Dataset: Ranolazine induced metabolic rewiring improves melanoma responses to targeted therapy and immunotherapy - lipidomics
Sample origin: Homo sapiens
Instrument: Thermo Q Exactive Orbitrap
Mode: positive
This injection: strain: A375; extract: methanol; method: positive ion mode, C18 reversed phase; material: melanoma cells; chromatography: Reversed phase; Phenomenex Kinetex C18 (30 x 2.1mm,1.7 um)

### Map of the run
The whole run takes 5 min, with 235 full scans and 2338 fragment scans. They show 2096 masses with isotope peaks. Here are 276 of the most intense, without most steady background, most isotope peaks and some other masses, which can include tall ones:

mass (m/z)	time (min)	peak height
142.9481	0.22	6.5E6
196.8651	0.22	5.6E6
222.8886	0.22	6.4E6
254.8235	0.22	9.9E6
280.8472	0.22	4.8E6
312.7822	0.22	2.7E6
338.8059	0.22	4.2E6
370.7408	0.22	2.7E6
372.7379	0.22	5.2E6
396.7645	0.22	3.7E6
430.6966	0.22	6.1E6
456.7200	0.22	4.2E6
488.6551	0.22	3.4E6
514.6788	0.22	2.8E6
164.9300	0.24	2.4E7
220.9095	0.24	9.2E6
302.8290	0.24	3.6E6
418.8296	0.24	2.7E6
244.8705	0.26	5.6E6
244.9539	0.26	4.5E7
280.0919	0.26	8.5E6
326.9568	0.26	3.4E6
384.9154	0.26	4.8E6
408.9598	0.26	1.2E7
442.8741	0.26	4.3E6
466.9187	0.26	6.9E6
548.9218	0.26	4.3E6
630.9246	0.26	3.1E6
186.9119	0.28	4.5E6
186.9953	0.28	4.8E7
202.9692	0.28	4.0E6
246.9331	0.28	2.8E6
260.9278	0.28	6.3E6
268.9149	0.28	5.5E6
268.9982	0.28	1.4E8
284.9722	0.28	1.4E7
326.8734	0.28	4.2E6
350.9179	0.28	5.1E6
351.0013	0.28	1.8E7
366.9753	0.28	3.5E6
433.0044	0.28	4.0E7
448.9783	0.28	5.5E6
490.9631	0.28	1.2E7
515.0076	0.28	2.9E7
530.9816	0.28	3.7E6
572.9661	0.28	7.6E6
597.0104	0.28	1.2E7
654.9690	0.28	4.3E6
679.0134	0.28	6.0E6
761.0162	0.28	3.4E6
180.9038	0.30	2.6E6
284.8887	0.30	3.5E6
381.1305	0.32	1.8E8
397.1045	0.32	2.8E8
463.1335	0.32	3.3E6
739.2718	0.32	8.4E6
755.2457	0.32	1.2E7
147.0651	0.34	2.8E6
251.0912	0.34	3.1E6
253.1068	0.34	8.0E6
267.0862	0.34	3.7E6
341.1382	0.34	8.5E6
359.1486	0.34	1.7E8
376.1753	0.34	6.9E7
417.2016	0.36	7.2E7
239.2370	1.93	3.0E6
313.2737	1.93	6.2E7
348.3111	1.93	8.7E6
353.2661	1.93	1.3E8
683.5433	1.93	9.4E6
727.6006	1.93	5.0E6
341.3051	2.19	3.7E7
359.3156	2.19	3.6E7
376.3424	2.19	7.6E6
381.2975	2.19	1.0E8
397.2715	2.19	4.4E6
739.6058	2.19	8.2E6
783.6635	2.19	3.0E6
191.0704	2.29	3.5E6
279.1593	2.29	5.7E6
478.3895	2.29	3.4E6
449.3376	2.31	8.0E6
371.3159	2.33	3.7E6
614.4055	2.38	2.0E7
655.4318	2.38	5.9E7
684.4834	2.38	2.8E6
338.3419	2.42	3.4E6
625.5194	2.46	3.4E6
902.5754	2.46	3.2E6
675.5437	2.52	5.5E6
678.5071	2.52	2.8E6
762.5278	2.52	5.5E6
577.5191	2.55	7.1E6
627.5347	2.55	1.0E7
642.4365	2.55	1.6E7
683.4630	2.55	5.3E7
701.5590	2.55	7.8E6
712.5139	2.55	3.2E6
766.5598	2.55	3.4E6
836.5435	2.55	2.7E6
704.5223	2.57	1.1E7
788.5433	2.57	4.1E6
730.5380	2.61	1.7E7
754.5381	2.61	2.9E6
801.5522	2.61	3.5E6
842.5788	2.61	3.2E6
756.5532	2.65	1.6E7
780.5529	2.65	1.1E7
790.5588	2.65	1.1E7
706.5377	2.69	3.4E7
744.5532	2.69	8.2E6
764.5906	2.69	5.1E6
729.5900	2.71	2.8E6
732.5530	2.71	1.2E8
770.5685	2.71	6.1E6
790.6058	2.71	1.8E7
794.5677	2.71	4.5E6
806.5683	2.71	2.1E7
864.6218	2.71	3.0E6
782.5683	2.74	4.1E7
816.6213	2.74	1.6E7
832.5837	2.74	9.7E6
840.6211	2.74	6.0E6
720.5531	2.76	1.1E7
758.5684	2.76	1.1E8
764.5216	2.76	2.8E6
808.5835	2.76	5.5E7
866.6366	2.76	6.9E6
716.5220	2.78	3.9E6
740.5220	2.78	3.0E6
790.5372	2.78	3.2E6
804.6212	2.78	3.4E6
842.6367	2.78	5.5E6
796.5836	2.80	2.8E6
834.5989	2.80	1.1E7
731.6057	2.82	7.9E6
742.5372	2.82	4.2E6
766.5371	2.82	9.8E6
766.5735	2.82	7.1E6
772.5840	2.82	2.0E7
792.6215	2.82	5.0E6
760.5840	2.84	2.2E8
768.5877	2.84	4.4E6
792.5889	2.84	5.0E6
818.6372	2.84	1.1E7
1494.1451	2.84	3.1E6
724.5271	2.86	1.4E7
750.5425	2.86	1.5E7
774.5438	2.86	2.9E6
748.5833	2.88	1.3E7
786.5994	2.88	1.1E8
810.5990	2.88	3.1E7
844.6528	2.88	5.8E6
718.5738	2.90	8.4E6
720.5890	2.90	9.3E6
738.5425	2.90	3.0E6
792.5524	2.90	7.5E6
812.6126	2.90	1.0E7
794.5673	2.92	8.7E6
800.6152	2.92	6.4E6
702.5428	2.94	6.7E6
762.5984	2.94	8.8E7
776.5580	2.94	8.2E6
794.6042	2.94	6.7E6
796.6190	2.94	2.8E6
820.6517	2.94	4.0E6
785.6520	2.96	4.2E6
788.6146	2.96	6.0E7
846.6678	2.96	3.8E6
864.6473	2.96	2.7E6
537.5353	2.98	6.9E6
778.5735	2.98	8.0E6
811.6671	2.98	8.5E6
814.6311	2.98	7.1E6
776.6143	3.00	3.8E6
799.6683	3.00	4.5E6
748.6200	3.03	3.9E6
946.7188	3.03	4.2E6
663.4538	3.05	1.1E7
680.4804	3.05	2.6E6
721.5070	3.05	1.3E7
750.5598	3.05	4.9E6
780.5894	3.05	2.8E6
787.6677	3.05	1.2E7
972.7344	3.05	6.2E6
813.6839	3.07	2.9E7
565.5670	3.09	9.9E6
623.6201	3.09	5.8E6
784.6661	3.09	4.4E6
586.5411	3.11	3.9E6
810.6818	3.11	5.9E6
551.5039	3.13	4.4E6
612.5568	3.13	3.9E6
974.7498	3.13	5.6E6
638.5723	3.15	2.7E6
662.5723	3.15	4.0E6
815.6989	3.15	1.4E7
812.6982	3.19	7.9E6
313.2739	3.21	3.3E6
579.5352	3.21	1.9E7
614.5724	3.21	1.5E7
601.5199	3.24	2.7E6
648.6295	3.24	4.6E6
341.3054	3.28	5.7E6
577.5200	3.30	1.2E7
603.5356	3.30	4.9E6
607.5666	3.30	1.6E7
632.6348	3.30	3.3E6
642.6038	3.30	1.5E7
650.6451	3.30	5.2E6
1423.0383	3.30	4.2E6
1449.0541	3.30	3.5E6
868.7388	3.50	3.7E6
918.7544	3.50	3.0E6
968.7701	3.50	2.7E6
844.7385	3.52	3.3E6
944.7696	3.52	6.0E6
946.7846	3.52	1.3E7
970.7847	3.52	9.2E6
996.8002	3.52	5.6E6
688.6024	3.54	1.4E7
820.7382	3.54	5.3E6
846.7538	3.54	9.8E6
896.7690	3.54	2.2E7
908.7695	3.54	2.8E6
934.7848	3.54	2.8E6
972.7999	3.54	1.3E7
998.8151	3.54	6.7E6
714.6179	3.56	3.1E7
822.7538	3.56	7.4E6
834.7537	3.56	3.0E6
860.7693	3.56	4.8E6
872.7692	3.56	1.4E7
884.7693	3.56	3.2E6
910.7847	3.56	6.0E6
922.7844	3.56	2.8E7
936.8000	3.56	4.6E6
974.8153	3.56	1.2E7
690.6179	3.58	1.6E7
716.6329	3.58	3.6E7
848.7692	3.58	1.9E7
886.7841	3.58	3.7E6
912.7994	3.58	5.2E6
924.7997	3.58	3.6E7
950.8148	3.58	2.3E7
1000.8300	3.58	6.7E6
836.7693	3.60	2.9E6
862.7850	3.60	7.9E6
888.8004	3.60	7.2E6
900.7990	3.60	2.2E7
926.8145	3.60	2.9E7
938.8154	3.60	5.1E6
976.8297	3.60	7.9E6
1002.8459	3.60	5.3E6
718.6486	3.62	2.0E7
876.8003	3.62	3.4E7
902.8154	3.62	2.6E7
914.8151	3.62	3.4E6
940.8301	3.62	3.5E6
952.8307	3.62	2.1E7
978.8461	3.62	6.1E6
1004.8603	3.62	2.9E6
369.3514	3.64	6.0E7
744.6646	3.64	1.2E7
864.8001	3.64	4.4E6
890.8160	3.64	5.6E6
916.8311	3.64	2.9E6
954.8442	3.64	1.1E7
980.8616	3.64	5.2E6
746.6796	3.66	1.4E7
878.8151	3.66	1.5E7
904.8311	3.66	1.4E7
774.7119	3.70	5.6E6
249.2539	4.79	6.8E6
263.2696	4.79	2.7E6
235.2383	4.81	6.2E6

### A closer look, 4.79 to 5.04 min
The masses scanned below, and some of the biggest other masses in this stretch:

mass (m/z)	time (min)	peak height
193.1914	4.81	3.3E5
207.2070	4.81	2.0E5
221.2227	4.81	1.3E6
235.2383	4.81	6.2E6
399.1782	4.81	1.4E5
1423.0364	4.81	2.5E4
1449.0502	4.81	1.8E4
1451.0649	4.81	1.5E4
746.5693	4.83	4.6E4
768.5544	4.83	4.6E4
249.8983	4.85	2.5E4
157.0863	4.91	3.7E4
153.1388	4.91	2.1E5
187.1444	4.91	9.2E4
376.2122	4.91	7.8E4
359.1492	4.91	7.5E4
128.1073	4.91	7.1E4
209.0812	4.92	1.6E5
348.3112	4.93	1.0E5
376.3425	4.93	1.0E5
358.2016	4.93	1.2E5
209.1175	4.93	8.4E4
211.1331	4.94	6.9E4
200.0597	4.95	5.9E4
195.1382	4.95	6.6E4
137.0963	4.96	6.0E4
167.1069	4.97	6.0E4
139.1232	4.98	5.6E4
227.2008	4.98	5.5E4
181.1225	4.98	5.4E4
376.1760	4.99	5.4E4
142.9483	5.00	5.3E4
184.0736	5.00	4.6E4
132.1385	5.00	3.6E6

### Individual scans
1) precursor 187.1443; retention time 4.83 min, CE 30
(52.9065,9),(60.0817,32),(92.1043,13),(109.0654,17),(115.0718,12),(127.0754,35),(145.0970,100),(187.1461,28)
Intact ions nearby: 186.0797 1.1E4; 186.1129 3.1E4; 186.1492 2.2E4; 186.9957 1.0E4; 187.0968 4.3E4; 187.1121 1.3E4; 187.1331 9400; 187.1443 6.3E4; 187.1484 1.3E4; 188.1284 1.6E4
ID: Composition C9H19N2O2+; not identified further. This ion alone may not settle the call. The spectrum may be mixed.

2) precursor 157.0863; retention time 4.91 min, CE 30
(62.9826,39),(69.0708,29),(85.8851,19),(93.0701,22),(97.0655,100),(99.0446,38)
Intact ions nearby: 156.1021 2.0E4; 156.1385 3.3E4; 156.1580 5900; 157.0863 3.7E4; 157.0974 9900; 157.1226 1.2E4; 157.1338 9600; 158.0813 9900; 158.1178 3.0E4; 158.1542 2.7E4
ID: Composition C8H13O3+; not identified further. Estimated probability 0.99.
Assigned peaks: 99.0446 C5H7O2+ loss of C3H6O; 97.0655 C6H9O+ loss of C2H4O2; 93.0701 C7H9+ loss of CH2O2 + H2O; 69.0708 C5H9+ loss of C3H4O3
Chance of each structure for C8H12O3 [M+H]+: 6-(2-oxopropyl)oxan-2-one, CC(=O)CC1CCCC(=O)O1 6%; octane-2,4,7-trione, CC(=O)CCC(=O)CC(C)=O 6%; none of these 88%

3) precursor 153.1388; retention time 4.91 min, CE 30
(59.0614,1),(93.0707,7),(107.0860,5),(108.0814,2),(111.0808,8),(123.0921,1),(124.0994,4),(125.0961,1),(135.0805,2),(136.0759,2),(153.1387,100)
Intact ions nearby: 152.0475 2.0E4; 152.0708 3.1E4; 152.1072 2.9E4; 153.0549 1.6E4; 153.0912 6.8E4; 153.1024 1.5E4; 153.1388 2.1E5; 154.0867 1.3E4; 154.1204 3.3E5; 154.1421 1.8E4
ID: Tentative composition C9H17N2+. Estimated probability 0.83.
Assigned peaks: 153.1387 C9H17N2+ precursor; 123.0921 C7H11N2+ loss of C2H6; 108.0814 C7H10N+ loss of C2H7N; 107.0860 C8H11+ loss of CH6N2; 93.0707 C7H9+ loss of C2H8N2; 59.0614 C2H7N2+ loss of C7H10

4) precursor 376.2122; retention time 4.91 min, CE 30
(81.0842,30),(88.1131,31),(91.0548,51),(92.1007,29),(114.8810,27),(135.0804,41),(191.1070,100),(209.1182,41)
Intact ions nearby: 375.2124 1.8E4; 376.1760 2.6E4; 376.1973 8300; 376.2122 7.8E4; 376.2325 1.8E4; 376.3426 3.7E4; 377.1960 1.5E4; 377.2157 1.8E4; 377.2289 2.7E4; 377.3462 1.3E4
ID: Tentative composition C21H30NO5+. Estimated probability 0.84. Class: Benzene and substituted derivatives. The spectrum may be mixed.
Assigned peaks: 209.1182 C12H17O3+ loss of C9H13NO2; 191.1070 C12H15O2+ loss of C9H15NO3; 135.0804 C9H11O+; 91.0548 C7H7+

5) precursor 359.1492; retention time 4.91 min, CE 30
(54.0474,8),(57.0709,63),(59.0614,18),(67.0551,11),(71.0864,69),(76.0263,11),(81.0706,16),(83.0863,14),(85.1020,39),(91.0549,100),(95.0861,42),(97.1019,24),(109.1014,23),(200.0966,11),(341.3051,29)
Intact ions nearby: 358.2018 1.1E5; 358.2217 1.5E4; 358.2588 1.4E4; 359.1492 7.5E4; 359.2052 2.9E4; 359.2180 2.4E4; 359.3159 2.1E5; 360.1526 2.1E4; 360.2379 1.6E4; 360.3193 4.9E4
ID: Tentative composition C20H23O6+. This ion alone may not settle the call. Estimated probability 0.82. The spectrum may be mixed.
Assigned peaks: 109.1014 C8H13+; 97.1019 C7H13+; 95.0861 C7H11+; 91.0549 C7H7+; 85.1020 C6H13+; 83.0863 C6H11+; 81.0706 C6H9+; 71.0864 C5H11+; 67.0551 C5H7+; 57.0709 C4H9+

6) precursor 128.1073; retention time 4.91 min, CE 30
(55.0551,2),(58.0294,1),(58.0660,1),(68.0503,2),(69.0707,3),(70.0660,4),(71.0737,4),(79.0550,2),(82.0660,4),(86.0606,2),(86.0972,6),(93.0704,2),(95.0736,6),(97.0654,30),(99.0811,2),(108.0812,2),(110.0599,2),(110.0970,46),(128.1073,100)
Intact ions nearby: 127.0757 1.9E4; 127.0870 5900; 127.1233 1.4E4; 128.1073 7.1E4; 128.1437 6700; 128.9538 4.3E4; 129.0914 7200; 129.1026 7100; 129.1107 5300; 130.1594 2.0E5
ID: Likely formula C7H13NO ([M+H]+, ion C7H14NO+). Estimated probability 0.91.
Assigned peaks: 128.1073 C7H14NO+ precursor; 110.0970 C7H12N+ loss of H2O; 97.0654 C6H9O+ loss of CH5N; 93.0704 C7H9+ loss of H2O + NH3; 86.0972 C5H12N+ loss of C2H2O; 82.0660 C5H8N+ loss of C2H6O; 79.0550 C6H7+; 70.0660 C4H8N+ loss of C3H6O; 69.0707 C5H9+ loss of C2H5NO; 68.0503 C4H6N+ loss of C3H8O; 55.0551 C4H7+ loss of C3H7NO
Chance of each structure for C7H13NO [M+H]+: 5-methyliminohexan-2-one, CN=C(C)CCC(C)=O 21%; none of these 79%

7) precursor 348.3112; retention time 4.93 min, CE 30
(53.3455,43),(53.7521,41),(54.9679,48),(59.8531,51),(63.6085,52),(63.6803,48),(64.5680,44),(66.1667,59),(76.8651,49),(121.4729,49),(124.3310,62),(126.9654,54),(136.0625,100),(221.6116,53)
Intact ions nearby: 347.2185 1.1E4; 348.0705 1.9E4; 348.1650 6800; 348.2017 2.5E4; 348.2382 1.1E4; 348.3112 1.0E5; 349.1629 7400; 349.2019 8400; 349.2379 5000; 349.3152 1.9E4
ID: Composition C19H42NO4+; not identified further. This ion alone may not settle the call. Some main peaks are unassigned, so the spectrum may be mixed.

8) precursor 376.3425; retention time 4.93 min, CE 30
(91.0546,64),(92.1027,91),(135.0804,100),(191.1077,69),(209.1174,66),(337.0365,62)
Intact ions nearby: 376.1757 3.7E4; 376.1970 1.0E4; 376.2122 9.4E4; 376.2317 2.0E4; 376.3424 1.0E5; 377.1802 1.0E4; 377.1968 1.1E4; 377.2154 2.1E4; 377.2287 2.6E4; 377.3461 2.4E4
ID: Tentative composition C21H46NO4+. A better scan would help confirm this. The spectrum may be mixed.

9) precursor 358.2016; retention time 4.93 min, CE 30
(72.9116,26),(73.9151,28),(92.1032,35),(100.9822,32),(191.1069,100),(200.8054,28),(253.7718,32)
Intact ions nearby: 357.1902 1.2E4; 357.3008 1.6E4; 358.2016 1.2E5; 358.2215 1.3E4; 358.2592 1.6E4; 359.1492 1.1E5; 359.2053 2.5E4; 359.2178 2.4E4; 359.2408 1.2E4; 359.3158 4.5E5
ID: Tentative composition C21H28NO4+. Some main peaks are unassigned, so the spectrum may be mixed.

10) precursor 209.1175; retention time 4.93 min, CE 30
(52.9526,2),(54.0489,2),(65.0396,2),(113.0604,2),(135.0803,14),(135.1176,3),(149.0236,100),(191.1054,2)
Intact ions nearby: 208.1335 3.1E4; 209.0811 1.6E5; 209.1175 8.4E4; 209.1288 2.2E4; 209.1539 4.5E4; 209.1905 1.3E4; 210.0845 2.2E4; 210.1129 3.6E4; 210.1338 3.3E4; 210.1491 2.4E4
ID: Composition C12H17O3+; not identified further. A better scan would help confirm this. Some main peaks are unassigned, so the spectrum may be mixed. The spectrum may be mixed.

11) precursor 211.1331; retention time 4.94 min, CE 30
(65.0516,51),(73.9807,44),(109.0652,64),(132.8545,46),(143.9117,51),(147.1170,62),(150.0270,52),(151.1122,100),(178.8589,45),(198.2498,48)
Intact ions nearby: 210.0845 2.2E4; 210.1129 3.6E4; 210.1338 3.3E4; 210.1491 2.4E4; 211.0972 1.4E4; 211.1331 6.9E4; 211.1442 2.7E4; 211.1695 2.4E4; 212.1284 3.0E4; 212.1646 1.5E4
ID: Tentatively Jasmonic acid, CCC=CCC1C(=O)CCC1CC(=O)O (C12H18O3, [M+H]+). Some main peaks are unassigned, so the spectrum may be mixed. The spectrum may be mixed.

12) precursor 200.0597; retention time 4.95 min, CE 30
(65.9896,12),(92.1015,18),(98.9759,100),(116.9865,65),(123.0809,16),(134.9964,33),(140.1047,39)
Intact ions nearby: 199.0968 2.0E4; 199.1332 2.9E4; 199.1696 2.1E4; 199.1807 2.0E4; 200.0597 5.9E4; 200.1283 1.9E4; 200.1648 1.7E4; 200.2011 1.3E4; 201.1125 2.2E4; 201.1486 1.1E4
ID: Probably not a sample metabolite as such: calcium adduct ion, CaC7H14NO3+. Estimated probability 0.78. The spectrum may be mixed.

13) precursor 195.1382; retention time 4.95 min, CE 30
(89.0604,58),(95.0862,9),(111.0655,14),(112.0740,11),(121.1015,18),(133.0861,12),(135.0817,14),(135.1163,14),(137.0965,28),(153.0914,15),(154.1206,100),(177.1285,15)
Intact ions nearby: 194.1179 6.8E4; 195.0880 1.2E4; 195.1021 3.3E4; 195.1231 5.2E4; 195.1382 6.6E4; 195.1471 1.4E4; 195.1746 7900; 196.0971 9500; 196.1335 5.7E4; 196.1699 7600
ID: Tentative composition C12H19O2+. The spectrum may be mixed.

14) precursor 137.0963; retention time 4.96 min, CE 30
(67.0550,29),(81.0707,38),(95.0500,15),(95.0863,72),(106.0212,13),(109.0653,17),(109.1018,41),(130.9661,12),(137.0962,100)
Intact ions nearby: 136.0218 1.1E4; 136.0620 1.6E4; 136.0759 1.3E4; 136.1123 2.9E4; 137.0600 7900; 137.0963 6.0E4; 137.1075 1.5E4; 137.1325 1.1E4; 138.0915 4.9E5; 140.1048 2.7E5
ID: Composition C9H13O+; not identified further. Estimated probability 1.00.
Assigned peaks: 137.0962 C9H13O+ precursor; 109.1018 C8H13+ loss of CO; 109.0653 C7H9O+ loss of C2H4; 95.0863 C7H11+ loss of C2H2O; 95.0500 C6H7O+ loss of C3H6; 81.0707 C6H9+ loss of C3H4O; 67.0550 C5H7+ loss of C4H6O
Chance of each structure for C9H12O [M+H]+: 4-Ethyl-2-methylphenol, CCc1ccc(O)c(C)c1 5%; 2-Ethyl-6-methylphenol, CCc1cccc(C)c1O 4%; Cc1ccc(C(C)O)cc1 4%; 2-Ethyl-4-methylphenol, CCc1cc(C)ccc1O 3%; none of these 84%

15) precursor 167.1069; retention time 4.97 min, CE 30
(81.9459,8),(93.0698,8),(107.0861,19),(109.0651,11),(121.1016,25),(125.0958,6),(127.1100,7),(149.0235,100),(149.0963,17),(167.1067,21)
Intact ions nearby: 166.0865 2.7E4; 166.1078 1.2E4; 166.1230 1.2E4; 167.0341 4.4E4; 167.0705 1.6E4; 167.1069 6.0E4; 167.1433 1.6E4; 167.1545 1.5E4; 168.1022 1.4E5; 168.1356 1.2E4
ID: Composition C10H15O2+; not identified further. The spectrum may be mixed.

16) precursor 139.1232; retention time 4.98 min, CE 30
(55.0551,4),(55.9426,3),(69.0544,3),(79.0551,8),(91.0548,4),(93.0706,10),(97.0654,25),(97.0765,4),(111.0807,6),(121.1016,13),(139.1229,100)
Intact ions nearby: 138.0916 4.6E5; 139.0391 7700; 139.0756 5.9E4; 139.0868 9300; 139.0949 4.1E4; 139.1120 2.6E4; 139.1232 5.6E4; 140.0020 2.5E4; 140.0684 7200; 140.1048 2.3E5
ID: Tentative composition C8H15N2+. The spectrum may be mixed.

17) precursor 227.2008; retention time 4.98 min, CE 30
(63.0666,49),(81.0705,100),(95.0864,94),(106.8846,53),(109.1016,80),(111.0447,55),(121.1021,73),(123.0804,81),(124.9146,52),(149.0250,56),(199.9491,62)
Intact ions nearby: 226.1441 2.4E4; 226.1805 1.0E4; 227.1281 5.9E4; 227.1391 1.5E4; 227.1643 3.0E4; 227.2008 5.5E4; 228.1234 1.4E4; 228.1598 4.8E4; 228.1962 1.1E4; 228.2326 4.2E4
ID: Tentative composition C14H27O2+. Estimated probability 0.87. The spectrum may be mixed.
Assigned peaks: 123.0804 C8H11O+; 121.1021 C9H13+; 109.1016 C8H13+ loss of C6H14O2; 95.0864 C7H11+ loss of C7H16O2; 81.0705 C6H9+ loss of C8H18O2
Chance of each structure for C14H26O2 [M+H]+: 7E-Dodecenyl acetate, CCCCC=CCCCCCCOC(C)=O 20%; none of these 80%

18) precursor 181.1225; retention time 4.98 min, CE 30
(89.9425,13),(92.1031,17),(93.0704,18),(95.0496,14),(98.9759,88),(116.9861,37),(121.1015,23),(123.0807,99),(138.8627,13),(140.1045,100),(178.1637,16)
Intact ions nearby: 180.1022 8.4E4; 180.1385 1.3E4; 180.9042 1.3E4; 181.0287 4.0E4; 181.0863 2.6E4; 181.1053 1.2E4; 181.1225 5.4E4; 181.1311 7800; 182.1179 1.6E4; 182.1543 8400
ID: Likely formula C11H16O2 ([M+H]+, ion C11H17O2+). Some main peaks are unassigned, so the spectrum may be mixed. The spectrum may be mixed.

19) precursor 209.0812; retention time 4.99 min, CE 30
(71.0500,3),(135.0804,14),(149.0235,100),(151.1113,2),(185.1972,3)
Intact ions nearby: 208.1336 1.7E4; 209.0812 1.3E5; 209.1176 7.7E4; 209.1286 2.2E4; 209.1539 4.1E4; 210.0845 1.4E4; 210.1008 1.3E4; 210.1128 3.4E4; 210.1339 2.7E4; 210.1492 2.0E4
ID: Tentative composition C11H13O4+. Estimated probability 0.82. The spectrum may be mixed.
Assigned peaks: 149.0235 C8H5O3+ loss of C3H8O; 135.0804 C9H11O+ loss of C2H2O3

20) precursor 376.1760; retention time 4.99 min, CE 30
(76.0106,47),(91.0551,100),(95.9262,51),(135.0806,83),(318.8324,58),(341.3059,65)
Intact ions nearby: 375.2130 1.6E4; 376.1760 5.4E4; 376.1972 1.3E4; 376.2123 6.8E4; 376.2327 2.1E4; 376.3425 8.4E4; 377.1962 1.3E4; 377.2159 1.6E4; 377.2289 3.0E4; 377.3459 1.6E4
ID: Tentative composition C20H26NO6+. A better scan would help confirm this. Some main peaks are unassigned, so the spectrum may be mixed. The spectrum may be mixed.

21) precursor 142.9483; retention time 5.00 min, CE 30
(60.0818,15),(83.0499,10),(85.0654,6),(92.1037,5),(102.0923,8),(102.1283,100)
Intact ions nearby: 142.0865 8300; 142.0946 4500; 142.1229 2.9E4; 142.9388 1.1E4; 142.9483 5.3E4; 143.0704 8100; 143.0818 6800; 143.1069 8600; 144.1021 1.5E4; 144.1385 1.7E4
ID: No confident match or formula.

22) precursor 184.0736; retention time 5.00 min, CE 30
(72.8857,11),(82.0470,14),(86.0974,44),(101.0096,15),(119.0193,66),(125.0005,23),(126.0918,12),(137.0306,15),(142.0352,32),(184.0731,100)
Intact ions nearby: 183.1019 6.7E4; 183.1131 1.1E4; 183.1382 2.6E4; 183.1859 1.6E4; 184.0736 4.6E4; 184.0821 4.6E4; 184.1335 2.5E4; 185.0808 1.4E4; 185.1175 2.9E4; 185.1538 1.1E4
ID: Composition C5H15NO4P+; not identified further. The spectrum may be mixed.

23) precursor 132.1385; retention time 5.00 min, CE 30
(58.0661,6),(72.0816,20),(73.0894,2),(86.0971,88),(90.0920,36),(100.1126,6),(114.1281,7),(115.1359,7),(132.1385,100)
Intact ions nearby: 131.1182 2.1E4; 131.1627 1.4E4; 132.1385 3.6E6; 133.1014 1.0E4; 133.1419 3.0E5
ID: Composition C7H18NO+; not identified further. Estimated probability 1.00. Class: Organonitrogen compounds.
Assigned peaks: 132.1385 C7H18NO+ precursor; 114.1281 C7H16N+ loss of H2O; 100.1126 C6H14N+ loss of CH4O; 90.0920 C4H12NO+ loss of C3H6; 86.0971 C5H12N+ loss of C2H6O; 72.0816 C4H10N+ loss of C3H8O; 58.0661 C3H8N+ loss of C4H10O

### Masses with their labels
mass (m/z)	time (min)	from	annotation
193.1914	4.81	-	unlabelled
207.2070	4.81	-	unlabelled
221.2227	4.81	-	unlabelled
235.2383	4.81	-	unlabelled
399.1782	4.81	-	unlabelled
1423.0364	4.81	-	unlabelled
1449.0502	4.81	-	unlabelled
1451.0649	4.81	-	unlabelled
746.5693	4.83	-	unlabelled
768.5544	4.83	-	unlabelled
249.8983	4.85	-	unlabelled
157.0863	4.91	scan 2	C8H13O3+
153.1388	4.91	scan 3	tentatively C9H17N2+
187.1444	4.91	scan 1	probably C9H19N2O2+ (the spectrum may be mixed)
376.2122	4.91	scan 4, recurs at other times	tentatively C21H30NO5+ (the spectrum may be mixed) (perhaps background, or a peak's tail)
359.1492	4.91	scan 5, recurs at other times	tentatively C20H23O6+ (the spectrum may be mixed) (perhaps background, or a peak's tail)
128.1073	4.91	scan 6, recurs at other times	probably C7H13NO [M+H]+ (perhaps background, or a peak's tail)
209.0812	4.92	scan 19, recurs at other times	tentatively C11H13O4+ (the spectrum may be mixed) (perhaps background, or a peak's tail)
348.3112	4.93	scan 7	probably C19H42NO4+ (the spectrum may be mixed)
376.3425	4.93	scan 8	tentatively C21H46NO4+ (the spectrum may be mixed)
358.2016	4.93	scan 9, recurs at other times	tentatively C21H28NO4+ (the spectrum may be mixed) (perhaps background, or a peak's tail)
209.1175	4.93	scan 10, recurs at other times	probably C12H17O3+ (the spectrum may be mixed) (perhaps background, or a peak's tail)
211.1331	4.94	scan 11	tentatively Jasmonic acid, C12H18O3 [M+H]+ (the spectrum may be mixed)
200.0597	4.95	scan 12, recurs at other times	probably a calcium adduct ion (perhaps background, or a peak's tail)
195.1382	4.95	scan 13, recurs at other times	tentatively C12H19O2+ (the spectrum may be mixed) (perhaps background, or a peak's tail)
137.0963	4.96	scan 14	C9H13O+
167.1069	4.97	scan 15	probably C10H15O2+ (the spectrum may be mixed)
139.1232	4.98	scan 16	tentatively C8H15N2+ (the spectrum may be mixed)
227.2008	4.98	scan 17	tentatively C14H27O2+ (the spectrum may be mixed)
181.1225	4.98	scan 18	probably C11H16O2 [M+H]+ (the spectrum may be mixed)
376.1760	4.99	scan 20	tentatively C20H26NO6+ (the spectrum may be mixed)
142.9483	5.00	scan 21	unlabelled
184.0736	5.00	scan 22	probably C5H15NO4P+ (the spectrum may be mixed)
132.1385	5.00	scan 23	C7H18NO+